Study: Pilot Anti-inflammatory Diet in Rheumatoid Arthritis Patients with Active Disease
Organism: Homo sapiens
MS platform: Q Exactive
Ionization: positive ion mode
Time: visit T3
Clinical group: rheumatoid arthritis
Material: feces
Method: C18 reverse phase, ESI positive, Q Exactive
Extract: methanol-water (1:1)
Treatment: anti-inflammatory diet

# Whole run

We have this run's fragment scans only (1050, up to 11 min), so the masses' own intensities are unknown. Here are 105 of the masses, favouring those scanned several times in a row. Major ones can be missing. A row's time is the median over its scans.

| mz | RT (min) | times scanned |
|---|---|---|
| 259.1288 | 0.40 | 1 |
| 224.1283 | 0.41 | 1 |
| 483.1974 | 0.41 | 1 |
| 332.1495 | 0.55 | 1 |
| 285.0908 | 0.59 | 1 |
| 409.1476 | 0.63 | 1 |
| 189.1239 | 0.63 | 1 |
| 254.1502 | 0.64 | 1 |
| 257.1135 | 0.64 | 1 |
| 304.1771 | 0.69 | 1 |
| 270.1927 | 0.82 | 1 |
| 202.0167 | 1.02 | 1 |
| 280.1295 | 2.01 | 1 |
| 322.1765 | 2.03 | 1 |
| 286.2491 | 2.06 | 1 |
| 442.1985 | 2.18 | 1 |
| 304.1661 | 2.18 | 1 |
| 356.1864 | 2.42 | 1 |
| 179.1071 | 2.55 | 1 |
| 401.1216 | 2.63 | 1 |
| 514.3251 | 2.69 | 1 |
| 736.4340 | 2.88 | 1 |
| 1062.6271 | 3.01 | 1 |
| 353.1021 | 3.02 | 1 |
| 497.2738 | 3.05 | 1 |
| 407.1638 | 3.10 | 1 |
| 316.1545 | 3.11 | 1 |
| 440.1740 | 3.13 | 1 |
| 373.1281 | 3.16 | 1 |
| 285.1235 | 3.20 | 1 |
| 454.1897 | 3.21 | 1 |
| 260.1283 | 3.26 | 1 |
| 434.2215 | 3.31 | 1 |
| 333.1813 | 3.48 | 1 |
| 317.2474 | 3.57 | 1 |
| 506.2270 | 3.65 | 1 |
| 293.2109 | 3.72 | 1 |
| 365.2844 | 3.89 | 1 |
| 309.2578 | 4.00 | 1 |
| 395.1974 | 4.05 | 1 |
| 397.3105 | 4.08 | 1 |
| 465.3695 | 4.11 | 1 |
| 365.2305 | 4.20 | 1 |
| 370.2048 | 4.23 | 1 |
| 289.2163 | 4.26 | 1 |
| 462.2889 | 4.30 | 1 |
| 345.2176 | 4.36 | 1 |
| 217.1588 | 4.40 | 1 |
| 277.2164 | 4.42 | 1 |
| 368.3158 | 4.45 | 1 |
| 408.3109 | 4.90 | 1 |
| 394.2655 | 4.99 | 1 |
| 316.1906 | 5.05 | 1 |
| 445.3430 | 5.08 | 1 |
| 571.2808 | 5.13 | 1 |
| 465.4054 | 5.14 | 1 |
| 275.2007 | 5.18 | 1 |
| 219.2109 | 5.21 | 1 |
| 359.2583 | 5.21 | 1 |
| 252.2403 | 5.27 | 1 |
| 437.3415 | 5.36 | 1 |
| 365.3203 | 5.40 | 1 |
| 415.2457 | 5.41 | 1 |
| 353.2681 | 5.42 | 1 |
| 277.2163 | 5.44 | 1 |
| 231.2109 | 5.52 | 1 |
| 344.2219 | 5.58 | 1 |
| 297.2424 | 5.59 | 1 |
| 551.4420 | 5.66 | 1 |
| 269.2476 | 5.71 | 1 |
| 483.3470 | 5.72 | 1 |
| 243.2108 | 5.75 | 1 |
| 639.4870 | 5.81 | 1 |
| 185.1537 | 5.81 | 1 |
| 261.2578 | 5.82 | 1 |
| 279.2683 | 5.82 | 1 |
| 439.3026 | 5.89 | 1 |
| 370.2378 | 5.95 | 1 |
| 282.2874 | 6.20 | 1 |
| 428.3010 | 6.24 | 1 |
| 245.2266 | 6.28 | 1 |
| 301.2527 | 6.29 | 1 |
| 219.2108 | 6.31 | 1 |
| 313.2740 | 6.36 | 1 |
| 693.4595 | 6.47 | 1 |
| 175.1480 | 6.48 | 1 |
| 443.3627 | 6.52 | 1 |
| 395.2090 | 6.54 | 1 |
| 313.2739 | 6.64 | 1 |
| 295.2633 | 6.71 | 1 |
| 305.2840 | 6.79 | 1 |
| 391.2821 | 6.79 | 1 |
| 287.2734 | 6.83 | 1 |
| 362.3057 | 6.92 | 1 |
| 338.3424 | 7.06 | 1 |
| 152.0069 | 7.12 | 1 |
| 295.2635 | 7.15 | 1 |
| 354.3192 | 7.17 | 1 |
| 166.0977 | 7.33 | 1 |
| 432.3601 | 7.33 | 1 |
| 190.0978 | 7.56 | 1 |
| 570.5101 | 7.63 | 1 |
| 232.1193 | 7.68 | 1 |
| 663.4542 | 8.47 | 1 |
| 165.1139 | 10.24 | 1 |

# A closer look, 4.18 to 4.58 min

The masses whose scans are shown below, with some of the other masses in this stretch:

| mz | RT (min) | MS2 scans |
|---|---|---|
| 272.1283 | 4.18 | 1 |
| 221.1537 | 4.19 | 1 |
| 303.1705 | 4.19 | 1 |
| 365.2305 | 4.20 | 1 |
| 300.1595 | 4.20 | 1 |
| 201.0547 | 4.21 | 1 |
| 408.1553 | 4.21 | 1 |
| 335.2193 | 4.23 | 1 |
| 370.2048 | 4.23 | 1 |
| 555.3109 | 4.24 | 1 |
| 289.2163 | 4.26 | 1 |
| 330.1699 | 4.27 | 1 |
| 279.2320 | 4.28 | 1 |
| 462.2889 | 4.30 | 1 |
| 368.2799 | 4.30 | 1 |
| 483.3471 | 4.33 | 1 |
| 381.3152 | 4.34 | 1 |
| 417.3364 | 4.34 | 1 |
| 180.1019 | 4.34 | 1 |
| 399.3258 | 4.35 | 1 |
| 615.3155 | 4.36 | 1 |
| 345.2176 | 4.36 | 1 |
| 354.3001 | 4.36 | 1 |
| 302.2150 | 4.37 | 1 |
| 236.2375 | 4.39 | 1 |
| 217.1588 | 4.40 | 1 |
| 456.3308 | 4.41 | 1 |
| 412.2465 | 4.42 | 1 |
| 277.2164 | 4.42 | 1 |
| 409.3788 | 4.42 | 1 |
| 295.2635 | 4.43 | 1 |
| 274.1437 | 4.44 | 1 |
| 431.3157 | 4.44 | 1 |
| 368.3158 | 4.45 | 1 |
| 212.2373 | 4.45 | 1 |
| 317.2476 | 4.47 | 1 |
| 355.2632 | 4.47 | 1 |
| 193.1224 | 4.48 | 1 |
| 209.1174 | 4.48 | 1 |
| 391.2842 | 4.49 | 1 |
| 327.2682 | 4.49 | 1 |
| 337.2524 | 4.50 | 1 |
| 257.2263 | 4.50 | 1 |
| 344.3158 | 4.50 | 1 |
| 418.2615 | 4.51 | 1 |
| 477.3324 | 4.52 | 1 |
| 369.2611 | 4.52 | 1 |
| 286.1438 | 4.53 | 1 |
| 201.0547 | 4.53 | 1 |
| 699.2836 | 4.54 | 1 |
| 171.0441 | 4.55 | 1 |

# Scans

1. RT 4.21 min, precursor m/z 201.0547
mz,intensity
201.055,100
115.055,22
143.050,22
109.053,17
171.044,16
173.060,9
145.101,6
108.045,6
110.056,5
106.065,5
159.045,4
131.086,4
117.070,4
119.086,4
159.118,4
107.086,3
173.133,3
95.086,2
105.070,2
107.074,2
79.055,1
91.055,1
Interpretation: Likely Piperic Acid, O=C(O)C=CC=Cc1ccc2c(c1)OCO2 or a close isomer (C12H10O4, [M+H-H2O]+). Estimated probability 0.71. Class: Benzodioxoles.
Peaks:
115.055 C9H7+
117.070 C9H9+
143.050 C10H7O+
159.045 C10H7O2+
171.044 C11H7O2+
173.060 C11H9O2+
201.055 C12H9O3+ precursor
Possible structures for C12H10O4 [M+H-H2O]+ (probability):
Piperic Acid, O=C(O)C=CC=Cc1ccc2c(c1)OCO2 (40%)
something else (60%)

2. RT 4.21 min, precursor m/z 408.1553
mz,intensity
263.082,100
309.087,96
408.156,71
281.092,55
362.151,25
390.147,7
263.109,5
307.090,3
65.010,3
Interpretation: Ion C22H22N3O5+, likely [M+H]+ of C22H21N3O5; structure open. Estimated probability 0.96.
Peaks:
263.082 C16H11N2O2+
281.092 C16H13N2O3+
309.087 C17H13N2O4+
362.151 C21H20N3O3+
390.147 C22H20N3O4+
408.156 C22H22N3O5+ precursor
Possible structures for C22H21N3O5 [M+H]+ (probability):
CC(C)C(NC(=O)c1cc2c([nH]c3ccccc32)c(-c2ccc(CO)o2)n1)C(=O)O (in silico) (23%)
something else (77%)

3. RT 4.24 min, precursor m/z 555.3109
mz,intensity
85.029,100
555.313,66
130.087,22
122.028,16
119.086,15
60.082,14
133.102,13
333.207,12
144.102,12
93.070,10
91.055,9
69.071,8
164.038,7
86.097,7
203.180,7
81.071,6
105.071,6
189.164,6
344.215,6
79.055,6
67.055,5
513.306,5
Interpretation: By mass alone: 144.102 C7H14NO2+, 133.102 C10H13+, 130.087 C6H12NO2+, 119.086 C9H11+, 105.071 C8H9+, 93.070 C7H9+, 91.055 C7H7+, 86.097 C5H12N+, 85.029 C4H5O2+, 79.055 C6H7+, 69.071 C5H9+, 67.055 C5H7+. Possible markers: 85.029 (the acylcarnitine marker). Tentative formulas, best first: C28H47N2O7S+ 0.11. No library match.

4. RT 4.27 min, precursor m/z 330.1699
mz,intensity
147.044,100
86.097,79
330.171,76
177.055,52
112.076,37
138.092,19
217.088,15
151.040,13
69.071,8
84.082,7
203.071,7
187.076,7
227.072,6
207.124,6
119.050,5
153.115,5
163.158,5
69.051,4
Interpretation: Composition C19H24NO4+; not identified further. Estimated probability 1.00. Class: Benzodioxoles.
Peaks:
69.071 C5H9+
84.082 C5H10N+
86.097 C5H12N+
112.076 C6H10NO+
119.050 C8H7O+
138.092 C8H12NO+
147.044 C9H7O2+
151.040 C8H7O3+
177.055 C10H9O3+
187.076 C12H11O2+
203.071 C12H11O3+
330.171 C19H24NO4+ precursor

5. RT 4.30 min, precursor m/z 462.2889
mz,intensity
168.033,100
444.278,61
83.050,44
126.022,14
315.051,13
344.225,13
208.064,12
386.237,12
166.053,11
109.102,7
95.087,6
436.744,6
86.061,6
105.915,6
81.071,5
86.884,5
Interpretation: Tentative composition C23H44NO6S+. Estimated probability 0.69.
Peaks:
81.071 C6H9+
83.050 C5H7O+
86.061 C4H8NO+
95.087 C7H11+
109.102 C8H13+
126.022 C2H8NO3S+
166.053 C5H12NO3S+
168.033 C4H10NO4S+
208.064 C7H14NO4S+
386.237 C20H36NO4S+
444.278 C23H42NO5S+

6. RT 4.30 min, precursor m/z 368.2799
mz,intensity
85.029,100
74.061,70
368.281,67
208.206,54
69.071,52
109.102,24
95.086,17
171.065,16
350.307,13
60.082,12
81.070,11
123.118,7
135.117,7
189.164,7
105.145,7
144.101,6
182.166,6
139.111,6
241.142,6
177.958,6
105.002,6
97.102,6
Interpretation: Composition C21H38NO4+; not identified further. Estimated probability 0.98. Class: Fatty Acyls.
Peaks:
60.082 C3H10N+
69.071 C5H9+
74.061 C3H8NO+
81.070 C6H9+
85.029 C4H5O2+
95.086 C7H11+
97.102 C7H13+
109.102 C8H13+
123.118 C9H15+
135.117 C10H15+
139.111 C9H15O+
171.065 C8H11O4+
189.164 C14H21+
208.206 C14H26N+
368.281 C21H38NO4+ precursor

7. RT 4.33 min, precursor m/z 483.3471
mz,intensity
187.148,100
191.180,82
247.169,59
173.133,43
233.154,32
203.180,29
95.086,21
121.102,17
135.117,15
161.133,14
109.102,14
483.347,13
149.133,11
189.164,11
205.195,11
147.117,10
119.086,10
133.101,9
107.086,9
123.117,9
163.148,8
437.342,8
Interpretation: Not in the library, but it fragments like Ursolic acid 3-acetate (CC(=O)OC1CCC2(C)C(CCC3(C)C2CC=C2C4C(C)C(C)CCC4(C(=O)O)CCC23C)C1(C)C) offset by -16.0313 = -CH4. (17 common, 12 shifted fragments) That gives C31H46O4 ([M+H]+). Treat the relationship as a lead only.
Peaks:
95.086 C7H11+
107.086 C8H11+
109.102 C8H13+
119.086 C9H11+
121.102 C9H13+
123.117 C9H15+
133.101 C10H13+
135.117 C10H15+
147.117 C11H15+
149.133 C11H17+
161.133 C12H17+
163.148 C12H19+
173.133 C13H17+
187.148 C14H19+
189.164 C14H21+
191.180 C14H23+
203.180 C15H23+
205.195 C15H25+
233.154 C15H21O2+
247.169 C16H23O2+
483.347 C31H47O4+ precursor

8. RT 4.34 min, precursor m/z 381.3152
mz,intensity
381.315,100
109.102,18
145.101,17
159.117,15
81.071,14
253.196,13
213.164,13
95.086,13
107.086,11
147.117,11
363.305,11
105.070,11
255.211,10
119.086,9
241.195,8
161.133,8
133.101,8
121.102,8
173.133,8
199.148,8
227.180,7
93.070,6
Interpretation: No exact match. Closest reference: 24-oxocholesterol (LMST01010133), CC(C)C(=O)CCC(C)C1CCC2C3CC=C4CC(O)CCC4(C)C3CCC12C ([M+H-H2O]+ 383.3308), shifted by -2.0157 (-H2). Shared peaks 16, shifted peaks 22. Ion formula C27H41O+. The formula is firmer than the structure.
Peaks:
81.071 C6H9+
93.070 C7H9+
95.086 C7H11+
105.070 C8H9+
107.086 C8H11+
109.102 C8H13+
119.086 C9H11+
121.102 C9H13+
133.101 C10H13+
145.101 C11H13+
147.117 C11H15+
159.117 C12H15+
161.133 C12H17+
173.133 C13H17+
199.148 C15H19+
213.164 C16H21+
227.180 C17H23+
241.195 C18H25+
253.196 C19H25+
255.211 C19H27+
363.305 C27H39+
381.315 C27H41O+ precursor

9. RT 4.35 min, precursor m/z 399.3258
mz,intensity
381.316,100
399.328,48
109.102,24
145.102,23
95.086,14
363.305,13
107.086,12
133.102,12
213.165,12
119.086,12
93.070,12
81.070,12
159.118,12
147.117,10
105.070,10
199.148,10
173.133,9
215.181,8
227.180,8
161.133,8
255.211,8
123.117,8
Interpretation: Composition C27H43O2+; not identified further. Estimated probability 1.00. Class: Steroids and steroid derivatives.
Peaks:
81.070 C6H9+
93.070 C7H9+
95.086 C7H11+
105.070 C8H9+
107.086 C8H11+
109.102 C8H13+
119.086 C9H11+
123.117 C9H15+
133.102 C10H13+
145.102 C11H13+
147.117 C11H15+
159.118 C12H15+
161.133 C12H17+
173.133 C13H17+
199.148 C15H19+
213.165 C16H21+
215.181 C16H23+
227.180 C17H23+
255.211 C19H27+
363.305 C27H39+
381.316 C27H41O+
399.328 C27H43O2+ precursor

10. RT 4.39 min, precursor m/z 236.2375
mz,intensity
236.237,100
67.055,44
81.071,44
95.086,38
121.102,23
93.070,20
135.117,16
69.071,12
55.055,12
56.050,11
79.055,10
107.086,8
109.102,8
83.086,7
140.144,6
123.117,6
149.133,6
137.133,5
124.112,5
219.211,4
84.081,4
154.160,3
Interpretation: Composition C16H30N+; not identified further. Estimated probability 0.99.
Peaks:
55.055 C4H7+
56.050 C3H6N+
67.055 C5H7+
69.071 C5H9+
79.055 C6H7+
81.071 C6H9+
83.086 C6H11+
84.081 C5H10N+
93.070 C7H9+
95.086 C7H11+
107.086 C8H11+
109.102 C8H13+
121.102 C9H13+
123.117 C9H15+
124.112 C8H14N+
135.117 C10H15+
137.133 C10H17+
140.144 C9H18N+
149.133 C11H17+
154.160 C10H20N+
219.211 C16H27+
236.237 C16H30N+ precursor

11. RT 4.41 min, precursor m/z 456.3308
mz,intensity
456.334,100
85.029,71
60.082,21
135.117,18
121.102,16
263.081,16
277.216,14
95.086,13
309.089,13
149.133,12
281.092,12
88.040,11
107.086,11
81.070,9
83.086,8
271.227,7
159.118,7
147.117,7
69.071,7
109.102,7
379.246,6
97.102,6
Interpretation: Level 3: CAR 18:2;O2 | C25H45NO6 | [M+H]+.
Peaks:
60.082 C3H10N+
69.071 C5H9+
81.070 C6H9+
83.086 C6H11+
85.029 C4H5O2+
88.040 C3H6NO2+
95.086 C7H11+
97.102 C7H13+
107.086 C8H11+
109.102 C8H13+
121.102 C9H13+
135.117 C10H15+
147.117 C11H15+
149.133 C11H17+
159.118 C12H15+
271.227 C16H31O3+
277.216 C18H29O2+
456.334 C25H46NO6+ precursor

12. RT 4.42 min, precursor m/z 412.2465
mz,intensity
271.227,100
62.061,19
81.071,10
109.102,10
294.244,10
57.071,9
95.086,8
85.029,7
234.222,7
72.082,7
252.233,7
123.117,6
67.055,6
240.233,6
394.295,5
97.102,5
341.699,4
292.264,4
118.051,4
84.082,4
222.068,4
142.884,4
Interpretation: LPE 13:0, C18H38NO7P, [M+H]+; lysophosphatidylethanolamine by its class-specific fragments.
Peaks:
57.071 C4H9+
62.061 C2H8NO+
67.055 C5H7+
72.082 C4H10N+
81.071 C6H9+
85.029 C4H5O2+
95.086 C7H11+
97.102 C7H13+
109.102 C8H13+
123.117 C9H15+
234.222 C16H28N+
240.233 C15H30NO+
252.233 C16H30NO+
271.227 C16H31O3+

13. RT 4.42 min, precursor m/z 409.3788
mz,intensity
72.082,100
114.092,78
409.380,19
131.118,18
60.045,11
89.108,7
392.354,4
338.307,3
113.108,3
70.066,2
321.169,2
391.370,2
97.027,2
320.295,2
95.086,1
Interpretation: Composition C25H49N2O2+; not identified further. Estimated probability 0.98.
Peaks:
60.045 C2H6NO+
72.082 C4H10N+
89.108 C4H13N2+
114.092 C6H12NO+
131.118 C6H15N2O+
409.380 C25H49N2O2+ precursor

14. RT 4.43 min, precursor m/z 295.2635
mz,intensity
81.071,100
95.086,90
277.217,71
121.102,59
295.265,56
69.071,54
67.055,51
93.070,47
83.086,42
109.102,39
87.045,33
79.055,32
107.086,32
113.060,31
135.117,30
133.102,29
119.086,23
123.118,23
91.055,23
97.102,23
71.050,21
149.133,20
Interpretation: A weak lead: FA 18:1;O methyl ester, C19H36O3, [M+H-H2O]+. Estimated probability 0.63.
Peaks:
67.055 C5H7+
69.071 C5H9+
71.050 C4H7O+
79.055 C6H7+
81.071 C6H9+
83.086 C6H11+
87.045 C4H7O2+
91.055 C7H7+
93.070 C7H9+
95.086 C7H11+
97.102 C7H13+
107.086 C8H11+
109.102 C8H13+
113.060 C6H9O2+
119.086 C9H11+
121.102 C9H13+
123.118 C9H15+
133.102 C10H13+
135.117 C10H15+
149.133 C11H17+
295.265 C19H35O2+ precursor

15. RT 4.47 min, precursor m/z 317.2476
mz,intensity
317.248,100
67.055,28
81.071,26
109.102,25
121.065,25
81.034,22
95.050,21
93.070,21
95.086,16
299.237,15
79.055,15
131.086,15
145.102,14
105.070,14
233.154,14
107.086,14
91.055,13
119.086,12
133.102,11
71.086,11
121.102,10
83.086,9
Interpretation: Composition C21H33O2+; not identified further. Estimated probability 0.96.
Peaks:
67.055 C5H7+
71.086 C5H11+
79.055 C6H7+
81.034 C5H5O+
81.071 C6H9+
83.086 C6H11+
91.055 C7H7+
93.070 C7H9+
95.050 C6H7O+
95.086 C7H11+
105.070 C8H9+
107.086 C8H11+
109.102 C8H13+
119.086 C9H11+
121.065 C8H9O+
121.102 C9H13+
131.086 C10H11+
133.102 C10H13+
145.102 C11H13+
233.154 C15H21O2+
299.237 C21H31O+
317.248 C21H33O2+ precursor

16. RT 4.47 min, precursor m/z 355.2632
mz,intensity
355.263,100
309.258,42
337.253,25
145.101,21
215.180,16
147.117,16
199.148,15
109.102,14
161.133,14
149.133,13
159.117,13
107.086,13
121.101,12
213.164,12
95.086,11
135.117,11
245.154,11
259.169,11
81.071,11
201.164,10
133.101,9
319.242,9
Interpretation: Composition C24H35O2+; not identified further. Estimated probability 1.00. Class: Steroids and steroid derivatives.
Peaks:
81.071 C6H9+
95.086 C7H11+
107.086 C8H11+
109.102 C8H13+
121.101 C9H13+
133.101 C10H13+
135.117 C10H15+
145.101 C11H13+
147.117 C11H15+
149.133 C11H17+
159.117 C12H15+
161.133 C12H17+
199.148 C15H19+
201.164 C15H21+
213.164 C16H21+
215.180 C16H23+
245.154 C16H21O2+
259.169 C17H23O2+
309.258 C23H33+
319.242 C24H31+
337.253 C24H33O+
355.263 C24H35O2+ precursor

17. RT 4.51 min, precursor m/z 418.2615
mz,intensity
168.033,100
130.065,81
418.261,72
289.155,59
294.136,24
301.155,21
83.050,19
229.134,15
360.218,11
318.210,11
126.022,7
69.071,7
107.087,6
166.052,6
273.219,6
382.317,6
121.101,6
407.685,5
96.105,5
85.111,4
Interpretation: By mass alone: 130.065 C9H8N+, 121.101 C9H13+, 83.050 C5H7O+, 69.071 C5H9+. Possible markers: 130.065 (indole methylene). Formula: undetermined. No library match.

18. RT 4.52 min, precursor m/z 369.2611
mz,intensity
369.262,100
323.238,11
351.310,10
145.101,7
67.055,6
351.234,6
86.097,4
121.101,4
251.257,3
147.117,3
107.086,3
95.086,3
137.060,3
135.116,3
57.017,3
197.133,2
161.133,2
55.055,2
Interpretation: By mass alone: 161.133 C12H17+, 145.101 C11H13+, 121.101 C9H13+, 107.086 C8H11+, 95.086 C7H11+, 86.097 C5H12N+, 67.055 C5H7+, 55.055 C4H7+. Possible markers: 86.097 (leucine or isoleucine immonium). Formula: undetermined. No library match.

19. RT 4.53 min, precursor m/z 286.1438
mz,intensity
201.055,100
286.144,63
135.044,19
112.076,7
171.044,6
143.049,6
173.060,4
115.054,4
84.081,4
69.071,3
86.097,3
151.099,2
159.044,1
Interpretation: Putatively Piperine (C17H19NO3, [M+H]+): O=C(C=CC=Cc1ccc2c(c1)OCO2)N1CCCCC1. Belongs to Alkaloids and derivatives.
Peaks:
69.071 C5H9+
84.081 C5H10N+ tetrahydropyridinium (piperidine type)
86.097 C5H12N+ (piece *N1CCCCC1)
112.076 C6H10NO+ (piece *C(=O)N1CCCCC1)
115.054 C9H7+
135.044 C8H7O2+
143.049 C10H7O+
159.044 C10H7O2+
171.044 C11H7O2+
173.060 C11H9O2+ (piece *C=CC=Cc1ccc2c(c1)OCO2)
201.055 C12H9O3+ (piece *C(=O)C=CC=Cc1ccc2c(c1)OCO2)
286.144 C17H20NO3+ precursor

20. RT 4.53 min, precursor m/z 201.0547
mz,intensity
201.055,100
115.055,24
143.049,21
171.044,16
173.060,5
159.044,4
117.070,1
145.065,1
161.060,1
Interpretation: Composition C12H9O3+; not identified further. Estimated probability 1.00. Class: Benzodioxoles.
Peaks:
115.055 C9H7+
117.070 C9H9+
143.049 C10H7O+
159.044 C10H7O2+
171.044 C11H7O2+
173.060 C11H9O2+
201.055 C12H9O3+ precursor

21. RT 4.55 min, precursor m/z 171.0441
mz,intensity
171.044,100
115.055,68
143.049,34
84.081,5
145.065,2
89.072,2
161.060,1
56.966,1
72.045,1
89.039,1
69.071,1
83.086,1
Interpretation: Composition C11H7O2+; not identified further. May be an in-source fragment. Estimated probability 0.99.
Peaks:
115.055 C9H7+
143.049 C10H7O+
171.044 C11H7O2+ precursor

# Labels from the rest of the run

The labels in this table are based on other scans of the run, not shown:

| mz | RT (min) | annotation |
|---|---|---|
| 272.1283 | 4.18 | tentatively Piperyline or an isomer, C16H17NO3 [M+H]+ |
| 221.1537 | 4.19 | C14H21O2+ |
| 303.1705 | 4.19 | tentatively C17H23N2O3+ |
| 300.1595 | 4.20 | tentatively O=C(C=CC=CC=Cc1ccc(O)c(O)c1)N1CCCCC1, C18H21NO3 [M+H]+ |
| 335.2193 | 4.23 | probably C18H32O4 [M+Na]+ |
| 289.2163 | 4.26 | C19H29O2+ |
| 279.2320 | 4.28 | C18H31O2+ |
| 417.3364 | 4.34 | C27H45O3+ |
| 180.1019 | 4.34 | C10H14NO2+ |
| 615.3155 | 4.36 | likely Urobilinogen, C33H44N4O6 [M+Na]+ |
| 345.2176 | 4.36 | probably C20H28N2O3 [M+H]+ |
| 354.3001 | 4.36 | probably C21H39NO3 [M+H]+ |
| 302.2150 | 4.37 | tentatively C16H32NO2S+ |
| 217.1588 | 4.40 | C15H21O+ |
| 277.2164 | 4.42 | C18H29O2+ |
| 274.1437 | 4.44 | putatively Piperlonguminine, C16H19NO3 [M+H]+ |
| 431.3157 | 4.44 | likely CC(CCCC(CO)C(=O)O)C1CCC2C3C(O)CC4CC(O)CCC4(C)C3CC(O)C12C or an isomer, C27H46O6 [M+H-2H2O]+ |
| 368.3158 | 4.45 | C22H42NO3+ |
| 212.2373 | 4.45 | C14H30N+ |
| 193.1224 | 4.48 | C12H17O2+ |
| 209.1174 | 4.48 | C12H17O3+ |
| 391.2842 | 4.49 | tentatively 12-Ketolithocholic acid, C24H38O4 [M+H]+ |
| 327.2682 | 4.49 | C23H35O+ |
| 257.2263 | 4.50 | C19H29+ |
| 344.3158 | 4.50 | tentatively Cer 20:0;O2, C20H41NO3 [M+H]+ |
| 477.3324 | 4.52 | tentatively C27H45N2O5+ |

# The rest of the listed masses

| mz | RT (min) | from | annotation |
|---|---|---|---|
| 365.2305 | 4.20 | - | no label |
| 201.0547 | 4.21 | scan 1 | likely Piperic Acid or an isomer, C12H10O4 [M+H-H2O]+ |
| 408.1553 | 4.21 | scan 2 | probably C22H21N3O5 [M+H]+ |
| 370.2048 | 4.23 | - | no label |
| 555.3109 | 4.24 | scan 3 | no label |
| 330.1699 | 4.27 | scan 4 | C19H24NO4+ |
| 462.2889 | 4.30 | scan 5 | tentatively C23H44NO6S+ |
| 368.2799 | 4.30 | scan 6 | C21H38NO4+ |
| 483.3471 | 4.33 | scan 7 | probably C31H46O4 [M+H]+ |
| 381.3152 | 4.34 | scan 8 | C27H41O+ |
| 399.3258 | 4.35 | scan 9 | C27H43O2+ |
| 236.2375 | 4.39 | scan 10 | C16H30N+ |
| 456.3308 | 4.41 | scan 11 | CAR 18:2;O2, C25H45NO6 [M+H]+ |
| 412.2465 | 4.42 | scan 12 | LPE 13:0, C18H38NO7P [M+H]+ |
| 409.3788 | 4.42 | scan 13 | C25H49N2O2+ |
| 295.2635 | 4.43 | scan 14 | tentatively FA 18:1;O methyl ester, C19H36O3 [M+H-H2O]+ |
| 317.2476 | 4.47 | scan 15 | C21H33O2+ |
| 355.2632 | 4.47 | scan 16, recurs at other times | C24H35O2+ (perhaps background, or a peak's tail) |
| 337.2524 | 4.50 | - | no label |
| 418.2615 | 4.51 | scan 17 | no label |
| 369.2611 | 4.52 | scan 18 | no label |
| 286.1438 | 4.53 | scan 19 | putatively Piperine, C17H19NO3 [M+H]+ |
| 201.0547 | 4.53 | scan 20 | C12H9O3+ |
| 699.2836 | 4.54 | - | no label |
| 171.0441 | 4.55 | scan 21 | C11H7O2+ |